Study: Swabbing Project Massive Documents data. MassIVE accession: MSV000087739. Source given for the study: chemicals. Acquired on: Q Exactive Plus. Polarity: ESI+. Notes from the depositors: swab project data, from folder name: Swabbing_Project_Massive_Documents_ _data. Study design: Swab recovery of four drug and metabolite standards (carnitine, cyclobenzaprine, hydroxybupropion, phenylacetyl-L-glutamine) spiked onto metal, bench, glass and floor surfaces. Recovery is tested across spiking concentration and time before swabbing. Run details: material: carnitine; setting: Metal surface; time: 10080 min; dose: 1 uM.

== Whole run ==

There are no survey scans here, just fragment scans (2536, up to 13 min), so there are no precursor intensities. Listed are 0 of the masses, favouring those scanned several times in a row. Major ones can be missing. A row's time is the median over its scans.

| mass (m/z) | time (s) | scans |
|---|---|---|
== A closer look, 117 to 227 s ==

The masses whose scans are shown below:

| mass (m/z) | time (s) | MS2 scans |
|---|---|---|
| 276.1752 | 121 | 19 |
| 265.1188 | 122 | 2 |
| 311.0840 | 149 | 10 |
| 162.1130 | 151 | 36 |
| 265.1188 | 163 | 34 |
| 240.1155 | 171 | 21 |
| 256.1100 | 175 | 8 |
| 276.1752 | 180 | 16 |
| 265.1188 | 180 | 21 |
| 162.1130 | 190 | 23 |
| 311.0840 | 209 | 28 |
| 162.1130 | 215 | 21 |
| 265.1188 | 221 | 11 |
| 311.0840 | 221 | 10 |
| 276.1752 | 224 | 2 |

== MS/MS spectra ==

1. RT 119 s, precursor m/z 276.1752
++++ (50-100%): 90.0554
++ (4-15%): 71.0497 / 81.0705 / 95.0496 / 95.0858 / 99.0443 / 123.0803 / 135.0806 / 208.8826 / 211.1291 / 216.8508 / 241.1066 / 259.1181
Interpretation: Fragments with one fitting formula: 95.0858 C7H11+, 90.0554 C3H8NO2+, 81.0705 C6H9+, 71.0497 C4H7O+.

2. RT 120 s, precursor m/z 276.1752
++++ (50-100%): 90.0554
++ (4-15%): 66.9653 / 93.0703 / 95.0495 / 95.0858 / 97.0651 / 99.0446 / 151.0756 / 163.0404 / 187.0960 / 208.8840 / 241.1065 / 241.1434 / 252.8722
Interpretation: Fragments with one fitting formula: 99.0446 C5H7O2+, 95.0858 C7H11+, 93.0703 C7H9+, 90.0554 C3H8NO2+.

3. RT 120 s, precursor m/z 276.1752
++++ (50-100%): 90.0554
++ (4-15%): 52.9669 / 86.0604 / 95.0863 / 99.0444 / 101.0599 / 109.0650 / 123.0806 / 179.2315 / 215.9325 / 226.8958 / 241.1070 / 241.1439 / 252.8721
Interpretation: Fragments with one fitting formula: 95.0863 C7H11+, 90.0554 C3H8NO2+, 86.0604 C4H8NO+.

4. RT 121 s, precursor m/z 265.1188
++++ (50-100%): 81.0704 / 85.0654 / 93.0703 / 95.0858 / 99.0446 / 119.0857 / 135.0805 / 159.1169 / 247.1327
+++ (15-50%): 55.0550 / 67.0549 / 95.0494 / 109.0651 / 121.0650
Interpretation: Likely Phenylacetylglutamine, NC(=O)CCC(NC(=O)Cc1ccccc1)C(=O)O (C13H16N2O4, [M+H]+). Estimated probability 0.74. Likely class: Carboxylic acids and derivatives. A better scan would help confirm this.
Possible structures for C13H16N2O4 [M+H]+ (probability): Phenylacetylglutamine, NC(=O)CCC(NC(=O)Cc1ccccc1)C(=O)O, p=0.74 | none of these, p=0.26
Peaks: 159.1169 C12H15+ | 135.0805 C9H11O+ | 121.0650 C8H9O+ (piece *C(=O)Cc1ccccc1) | 119.0857 C9H11+ | 109.0651 C7H9O+ | 99.0446 C5H7O2+ | 95.0858 C7H11+ | 95.0494 C6H7O+ | 93.0703 C7H9+ (piece *Cc1ccccc1) | 85.0654 C5H9O+ | 81.0704 C6H9+ | 67.0549 C5H7+ | 55.0550 C4H7+

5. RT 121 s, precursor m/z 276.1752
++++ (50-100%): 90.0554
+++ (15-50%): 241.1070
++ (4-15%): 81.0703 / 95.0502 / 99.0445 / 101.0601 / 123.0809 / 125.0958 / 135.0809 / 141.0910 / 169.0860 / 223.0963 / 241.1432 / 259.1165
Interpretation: Fragments with one fitting formula: 90.0554 C3H8NO2+, 81.0703 C6H9+.

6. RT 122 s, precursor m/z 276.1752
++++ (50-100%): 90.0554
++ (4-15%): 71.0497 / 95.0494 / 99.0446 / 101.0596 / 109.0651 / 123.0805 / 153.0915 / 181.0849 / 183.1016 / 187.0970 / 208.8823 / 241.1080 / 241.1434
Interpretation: Fragments with one fitting formula: 90.0554 C3H8NO2+, 71.0497 C4H7O+.

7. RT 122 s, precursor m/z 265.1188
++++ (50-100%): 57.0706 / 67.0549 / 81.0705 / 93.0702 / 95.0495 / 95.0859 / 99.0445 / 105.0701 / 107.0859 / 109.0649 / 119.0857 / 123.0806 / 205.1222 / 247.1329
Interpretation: The ion is C13H17N2O4+. Estimated probability 0.98. Likely class: Carboxylic acids and derivatives. A better scan would help confirm this.
Peaks: 123.0806 C8H11O+ | 119.0857 C9H11+ | 109.0649 C7H9O+ | 107.0859 C8H11+ | 105.0701 C8H9+ | 99.0445 C5H7O2+ | 95.0859 C7H11+ | 95.0495 C6H7O+ | 93.0702 C7H9+ | 81.0705 C6H9+ | 67.0549 C5H7+ | 57.0706 C4H9+

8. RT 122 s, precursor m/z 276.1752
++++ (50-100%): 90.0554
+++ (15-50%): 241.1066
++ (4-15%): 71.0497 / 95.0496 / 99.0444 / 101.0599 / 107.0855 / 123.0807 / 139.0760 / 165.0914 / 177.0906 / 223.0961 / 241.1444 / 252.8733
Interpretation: Fragments with one fitting formula: 90.0554 C3H8NO2+, 71.0497 C4H7O+.

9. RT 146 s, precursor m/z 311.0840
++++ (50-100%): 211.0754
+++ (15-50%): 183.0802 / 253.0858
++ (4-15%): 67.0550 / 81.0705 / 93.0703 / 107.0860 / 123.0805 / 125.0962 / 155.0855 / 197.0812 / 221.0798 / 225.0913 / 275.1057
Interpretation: Reads as metal adduct ion. Estimated probability 0.51.

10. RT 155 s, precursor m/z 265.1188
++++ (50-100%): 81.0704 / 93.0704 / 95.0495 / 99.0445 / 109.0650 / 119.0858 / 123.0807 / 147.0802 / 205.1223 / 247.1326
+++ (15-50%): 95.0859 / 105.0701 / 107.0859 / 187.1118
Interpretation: Likely Phenylacetylglutamine, NC(=O)CCC(NC(=O)Cc1ccccc1)C(=O)O (C13H16N2O4, [M+H]+). Estimated probability 0.74. Likely class: Carboxylic acids and derivatives. A better scan would help confirm this.
Possible structures for C13H16N2O4 [M+H]+ (probability): Phenylacetylglutamine, NC(=O)CCC(NC(=O)Cc1ccccc1)C(=O)O, p=0.74 | none of these, p=0.26
Peaks: 147.0802 C10H11O+ | 123.0807 C8H11O+ | 119.0858 C9H11+ | 109.0650 C7H9O+ | 107.0859 C8H11+ | 105.0701 C8H9+ | 99.0445 C5H7O2+ | 95.0859 C7H11+ | 95.0495 C6H7O+ | 93.0704 C7H9+ (piece *Cc1ccccc1) | 81.0704 C6H9+

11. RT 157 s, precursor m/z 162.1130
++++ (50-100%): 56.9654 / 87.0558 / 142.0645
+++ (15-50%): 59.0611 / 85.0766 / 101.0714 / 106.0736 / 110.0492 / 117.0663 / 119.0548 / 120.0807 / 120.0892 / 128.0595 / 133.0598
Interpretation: The ion is C7H16NO3+. A better scan would help confirm this. Some main peaks are unassigned, so the spectrum may be mixed.

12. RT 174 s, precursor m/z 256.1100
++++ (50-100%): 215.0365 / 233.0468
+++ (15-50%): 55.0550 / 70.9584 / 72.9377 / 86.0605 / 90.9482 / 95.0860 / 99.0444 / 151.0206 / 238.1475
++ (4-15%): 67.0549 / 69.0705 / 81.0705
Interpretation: Probably not a sample metabolite as such: iron adduct ion, FeC10H25O2Na+. Estimated probability 0.64.

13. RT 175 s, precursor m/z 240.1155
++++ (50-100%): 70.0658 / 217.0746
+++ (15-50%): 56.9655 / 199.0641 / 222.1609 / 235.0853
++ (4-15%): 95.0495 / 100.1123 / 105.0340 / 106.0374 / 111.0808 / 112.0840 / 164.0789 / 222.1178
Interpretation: Fragments with one fitting formula: 100.1123 C6H14N+, 70.0658 C4H8N+. Possible markers: 70.0658 (proline immonium).

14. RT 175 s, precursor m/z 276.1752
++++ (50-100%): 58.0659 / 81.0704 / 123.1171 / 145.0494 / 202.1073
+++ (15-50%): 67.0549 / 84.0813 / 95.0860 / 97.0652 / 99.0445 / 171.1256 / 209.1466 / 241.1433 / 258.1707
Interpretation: Candidate ion formulas, none certain: C20H22N+ 0.78. Top candidate: [M+H]+ of C20H21N. If C20H22N+: fragment formulas: 123.1171 C9H15+, 95.0860 C7H11+, 84.0813 C5H10N+, 81.0704 C6H9+, 67.0549 C5H7+, 58.0659 C3H8N+.

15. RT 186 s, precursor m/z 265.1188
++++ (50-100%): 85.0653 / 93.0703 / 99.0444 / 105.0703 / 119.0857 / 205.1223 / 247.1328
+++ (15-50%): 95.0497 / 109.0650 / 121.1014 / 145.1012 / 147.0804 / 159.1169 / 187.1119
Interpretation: Likely Phenylacetylglutamine, NC(=O)CCC(NC(=O)Cc1ccccc1)C(=O)O (C13H16N2O4, [M+H]+). Estimated probability 0.75. Likely class: Carboxylic acids and derivatives. A better scan would help confirm this.
Possible structures for C13H16N2O4 [M+H]+ (probability): Phenylacetylglutamine, NC(=O)CCC(NC(=O)Cc1ccccc1)C(=O)O, p=0.75 | none of these, p=0.25
Peaks: 159.1169 C12H15+ | 147.0804 C10H11O+ | 145.1012 C11H13+ | 119.0857 C9H11+ | 109.0650 C7H9O+ | 105.0703 C8H9+ | 99.0444 C5H7O2+ | 95.0497 C6H7O+ | 93.0703 C7H9+ (piece *Cc1ccccc1) | 85.0653 C5H9O+

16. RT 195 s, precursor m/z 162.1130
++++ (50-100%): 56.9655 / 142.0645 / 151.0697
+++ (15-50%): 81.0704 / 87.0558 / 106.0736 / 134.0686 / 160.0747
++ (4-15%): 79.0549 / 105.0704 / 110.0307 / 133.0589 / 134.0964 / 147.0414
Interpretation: Tentative composition C7H16NO3+. Some main peaks are unassigned, so the spectrum may be mixed.

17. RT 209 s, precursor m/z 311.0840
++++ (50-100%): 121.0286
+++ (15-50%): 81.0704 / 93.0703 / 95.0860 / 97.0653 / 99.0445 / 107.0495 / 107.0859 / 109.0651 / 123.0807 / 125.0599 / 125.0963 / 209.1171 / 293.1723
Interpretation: Candidate ion formulas, none certain: C18H16O3P+ 0.57; C19H16ClO2+ 0.24. Top candidate: [M+H]+ of C18H15O3P. If C18H16O3P+: fragments: 107.0859 C8H11+, 93.0703 C7H9+, 81.0704 C6H9+.

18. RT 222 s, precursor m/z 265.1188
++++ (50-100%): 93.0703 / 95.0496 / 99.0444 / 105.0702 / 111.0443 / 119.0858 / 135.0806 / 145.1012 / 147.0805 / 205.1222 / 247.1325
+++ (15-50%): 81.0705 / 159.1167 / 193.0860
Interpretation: The ion is C13H17N2O4+. Estimated probability 0.93.
Peaks: 193.0860 C11H13O3+ | 159.1167 C12H15+ | 147.0805 C10H11O+ | 145.1012 C11H13+ | 135.0806 C9H11O+ | 119.0858 C9H11+ | 111.0443 C6H7O2+ | 105.0702 C8H9+ | 99.0444 C5H7O2+ | 95.0496 C6H7O+ | 93.0703 C7H9+ | 81.0705 C6H9+

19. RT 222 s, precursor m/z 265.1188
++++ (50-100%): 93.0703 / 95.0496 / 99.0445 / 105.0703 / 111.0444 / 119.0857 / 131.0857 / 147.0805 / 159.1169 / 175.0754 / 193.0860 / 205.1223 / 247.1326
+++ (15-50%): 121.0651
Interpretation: The ion is C13H17N2O4+. Estimated probability 0.93.
Peaks: 193.0860 C11H13O3+ | 175.0754 C11H11O2+ | 159.1169 C12H15+ | 147.0805 C10H11O+ | 131.0857 C10H11+ | 121.0651 C8H9O+ | 119.0857 C9H11+ | 111.0444 C6H7O2+ | 105.0703 C8H9+ | 99.0445 C5H7O2+ | 95.0496 C6H7O+ | 93.0703 C7H9+

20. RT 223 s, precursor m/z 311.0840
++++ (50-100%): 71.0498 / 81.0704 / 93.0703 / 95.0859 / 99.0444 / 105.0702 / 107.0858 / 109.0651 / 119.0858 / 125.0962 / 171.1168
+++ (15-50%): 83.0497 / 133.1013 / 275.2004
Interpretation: Likely Sulfadimethoxine, COc1cc(NS(=O)(=O)c2ccc(N)cc2)nc(OC)n1 or a close isomer (C12H14N4O4S, [M+H]+). A better scan would help confirm this. Estimated probability 0.83.
Possible structures for C12H14N4O4S [M+H]+ (probability): Sulfadimethoxine, COc1cc(NS(=O)(=O)c2ccc(N)cc2)nc(OC)n1, p=0.35 | Sulfadoxine, COc1ncnc(NS(=O)(=O)c2ccc(N)cc2)c1OC, p=0.07 | sulphamoprine, COc1cc(OC)nc(NS(=O)(=O)c2ccc(N)cc2)n1, p=0.05 | none of these, p=0.53
Peaks: 133.1013 C10H13+ | 125.0962 C8H13O+ | 119.0858 C9H11+ | 109.0651 C7H9O+ | 107.0858 C8H11+ | 105.0702 C8H9+ | 99.0444 C5H7O2+ | 95.0859 C7H11+ | 93.0703 C7H9+ | 83.0497 C5H7O+ | 81.0704 C6H9+ | 71.0498 C4H7O+

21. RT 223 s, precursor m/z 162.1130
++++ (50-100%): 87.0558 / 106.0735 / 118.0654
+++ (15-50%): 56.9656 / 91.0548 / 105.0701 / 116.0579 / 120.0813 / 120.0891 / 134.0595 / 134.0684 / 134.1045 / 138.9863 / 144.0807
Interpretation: The ion is C7H16NO3+. A better scan would help confirm this. Some main peaks are unassigned, so the spectrum may be mixed.

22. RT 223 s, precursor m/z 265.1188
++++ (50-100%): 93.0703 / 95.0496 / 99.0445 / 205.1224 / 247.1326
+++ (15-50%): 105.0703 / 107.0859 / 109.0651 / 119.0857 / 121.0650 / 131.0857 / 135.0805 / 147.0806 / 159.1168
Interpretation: The ion is C13H17N2O4+. Estimated probability 0.98. Likely class: Carboxylic acids and derivatives. A better scan would help confirm this.
Peaks: 159.1168 C12H15+ | 147.0806 C10H11O+ | 135.0805 C9H11O+ | 131.0857 C10H11+ | 121.0650 C8H9O+ | 119.0857 C9H11+ | 109.0651 C7H9O+ | 107.0859 C8H11+ | 105.0703 C8H9+ | 99.0445 C5H7O2+ | 95.0496 C6H7O+ | 93.0703 C7H9+

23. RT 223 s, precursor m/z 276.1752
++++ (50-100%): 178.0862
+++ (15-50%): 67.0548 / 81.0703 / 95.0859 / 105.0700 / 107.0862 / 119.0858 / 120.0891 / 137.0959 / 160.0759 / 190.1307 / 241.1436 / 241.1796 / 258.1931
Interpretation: Tentative composition C20H22N+. This spectrum alone may not be enough to confirm it. Some main peaks are unassigned, so the spectrum may be mixed.

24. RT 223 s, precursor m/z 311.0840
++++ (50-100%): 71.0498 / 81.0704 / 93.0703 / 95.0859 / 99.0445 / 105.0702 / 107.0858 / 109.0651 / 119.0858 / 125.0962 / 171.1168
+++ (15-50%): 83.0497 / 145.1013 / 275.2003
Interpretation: Likely Sulfadimethoxine, COc1cc(NS(=O)(=O)c2ccc(N)cc2)nc(OC)n1 or a close isomer (C12H14N4O4S, [M+H]+). Estimated probability 0.84. Likely class: Benzene and substituted derivatives. A better scan would help confirm this.
Possible structures for C12H14N4O4S [M+H]+ (probability): Sulfadimethoxine, COc1cc(NS(=O)(=O)c2ccc(N)cc2)nc(OC)n1, p=0.35 | Sulfadoxine, COc1ncnc(NS(=O)(=O)c2ccc(N)cc2)c1OC, p=0.07 | sulphamoprine, COc1cc(OC)nc(NS(=O)(=O)c2ccc(N)cc2)n1, p=0.05 | none of these, p=0.53
Peaks: 125.0962 C8H13O+ | 119.0858 C9H11+ | 109.0651 C7H9O+ | 107.0858 C8H11+ | 105.0702 C8H9+ | 99.0445 C5H7O2+ | 95.0859 C7H11+ | 93.0703 C7H9+ | 83.0497 C5H7O+ | 81.0704 C6H9+ | 71.0498 C4H7O+

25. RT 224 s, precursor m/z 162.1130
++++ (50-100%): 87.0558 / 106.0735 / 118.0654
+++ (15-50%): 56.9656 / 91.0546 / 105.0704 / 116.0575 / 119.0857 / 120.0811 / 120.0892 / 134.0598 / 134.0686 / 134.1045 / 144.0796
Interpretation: The ion is C7H16NO3+.

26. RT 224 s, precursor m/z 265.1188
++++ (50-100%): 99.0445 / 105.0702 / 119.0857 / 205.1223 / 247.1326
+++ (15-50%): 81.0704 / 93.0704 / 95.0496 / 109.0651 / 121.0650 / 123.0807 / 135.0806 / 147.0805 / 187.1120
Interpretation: The ion is C13H17N2O4+. Estimated probability 0.98. Likely class: Carboxylic acids and derivatives. A better scan would help confirm this.
Peaks: 147.0805 C10H11O+ | 135.0806 C9H11O+ | 123.0807 C8H11O+ | 121.0650 C8H9O+ | 119.0857 C9H11+ | 109.0651 C7H9O+ | 105.0702 C8H9+ | 99.0445 C5H7O2+ | 95.0496 C6H7O+ | 93.0704 C7H9+ | 81.0704 C6H9+

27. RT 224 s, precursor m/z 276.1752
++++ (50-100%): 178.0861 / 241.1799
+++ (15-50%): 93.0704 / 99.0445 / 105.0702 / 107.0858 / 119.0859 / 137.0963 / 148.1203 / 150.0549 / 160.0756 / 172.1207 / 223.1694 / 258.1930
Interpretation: Tentative composition C20H22N+. This spectrum alone may not be enough to confirm it. Some main peaks are unassigned, so the spectrum may be mixed.

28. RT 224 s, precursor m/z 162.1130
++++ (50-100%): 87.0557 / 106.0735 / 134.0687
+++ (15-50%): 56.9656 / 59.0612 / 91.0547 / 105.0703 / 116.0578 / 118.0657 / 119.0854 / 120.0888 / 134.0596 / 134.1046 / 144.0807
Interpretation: The ion is C7H16NO3+. A better scan would help confirm this. Some main peaks are unassigned, so the spectrum may be mixed.

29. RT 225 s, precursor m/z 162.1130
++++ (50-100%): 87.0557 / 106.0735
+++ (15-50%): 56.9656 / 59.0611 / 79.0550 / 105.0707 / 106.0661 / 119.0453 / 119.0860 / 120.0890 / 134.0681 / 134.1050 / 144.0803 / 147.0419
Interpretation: The ion is C7H16NO3+. A better scan would help confirm this. Some main peaks are unassigned, so the spectrum may be mixed.

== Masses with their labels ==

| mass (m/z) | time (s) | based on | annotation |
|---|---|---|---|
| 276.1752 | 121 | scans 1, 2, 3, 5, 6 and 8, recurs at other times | not assigned (perhaps background, or a peak's tail) |
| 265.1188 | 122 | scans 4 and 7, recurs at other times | likely Phenylacetylglutamine, C13H16N2O4 [M+H]+ (perhaps background, or a peak's tail) |
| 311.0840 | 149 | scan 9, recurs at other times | probably a metal adduct ion (perhaps background, or a peak's tail) |
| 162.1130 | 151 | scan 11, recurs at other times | probably C7H16NO3+ (the spectrum may be mixed) (perhaps background, or a peak's tail) |
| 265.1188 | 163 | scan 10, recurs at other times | likely Phenylacetylglutamine, C13H16N2O4 [M+H]+ (perhaps background, or a peak's tail) |
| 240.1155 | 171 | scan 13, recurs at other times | not assigned (perhaps background, or a peak's tail) |
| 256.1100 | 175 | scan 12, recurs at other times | probably an iron adduct ion (perhaps background, or a peak's tail) |
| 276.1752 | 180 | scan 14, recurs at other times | not assigned (perhaps background, or a peak's tail) |
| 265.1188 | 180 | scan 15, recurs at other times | likely Phenylacetylglutamine, C13H16N2O4 [M+H]+ (perhaps background, or a peak's tail) |
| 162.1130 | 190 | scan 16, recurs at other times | tentatively C7H16NO3+ (the spectrum may be mixed) (perhaps background, or a peak's tail) |
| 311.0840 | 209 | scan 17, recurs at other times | not assigned (perhaps background, or a peak's tail) |
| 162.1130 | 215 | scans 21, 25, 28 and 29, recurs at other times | probably C7H16NO3+ (the spectrum may be mixed) (perhaps background, or a peak's tail) |
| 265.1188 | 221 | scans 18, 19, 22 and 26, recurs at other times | C13H17N2O4+ (perhaps background, or a peak's tail) |
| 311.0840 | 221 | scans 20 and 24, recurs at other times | likely Sulfadimethoxine or an isomer, C12H14N4O4S [M+H]+, often an added standard (perhaps background, or a peak's tail) |
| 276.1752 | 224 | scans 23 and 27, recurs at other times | tentatively C20H22N+ (the spectrum may be mixed) (perhaps background, or a peak's tail) |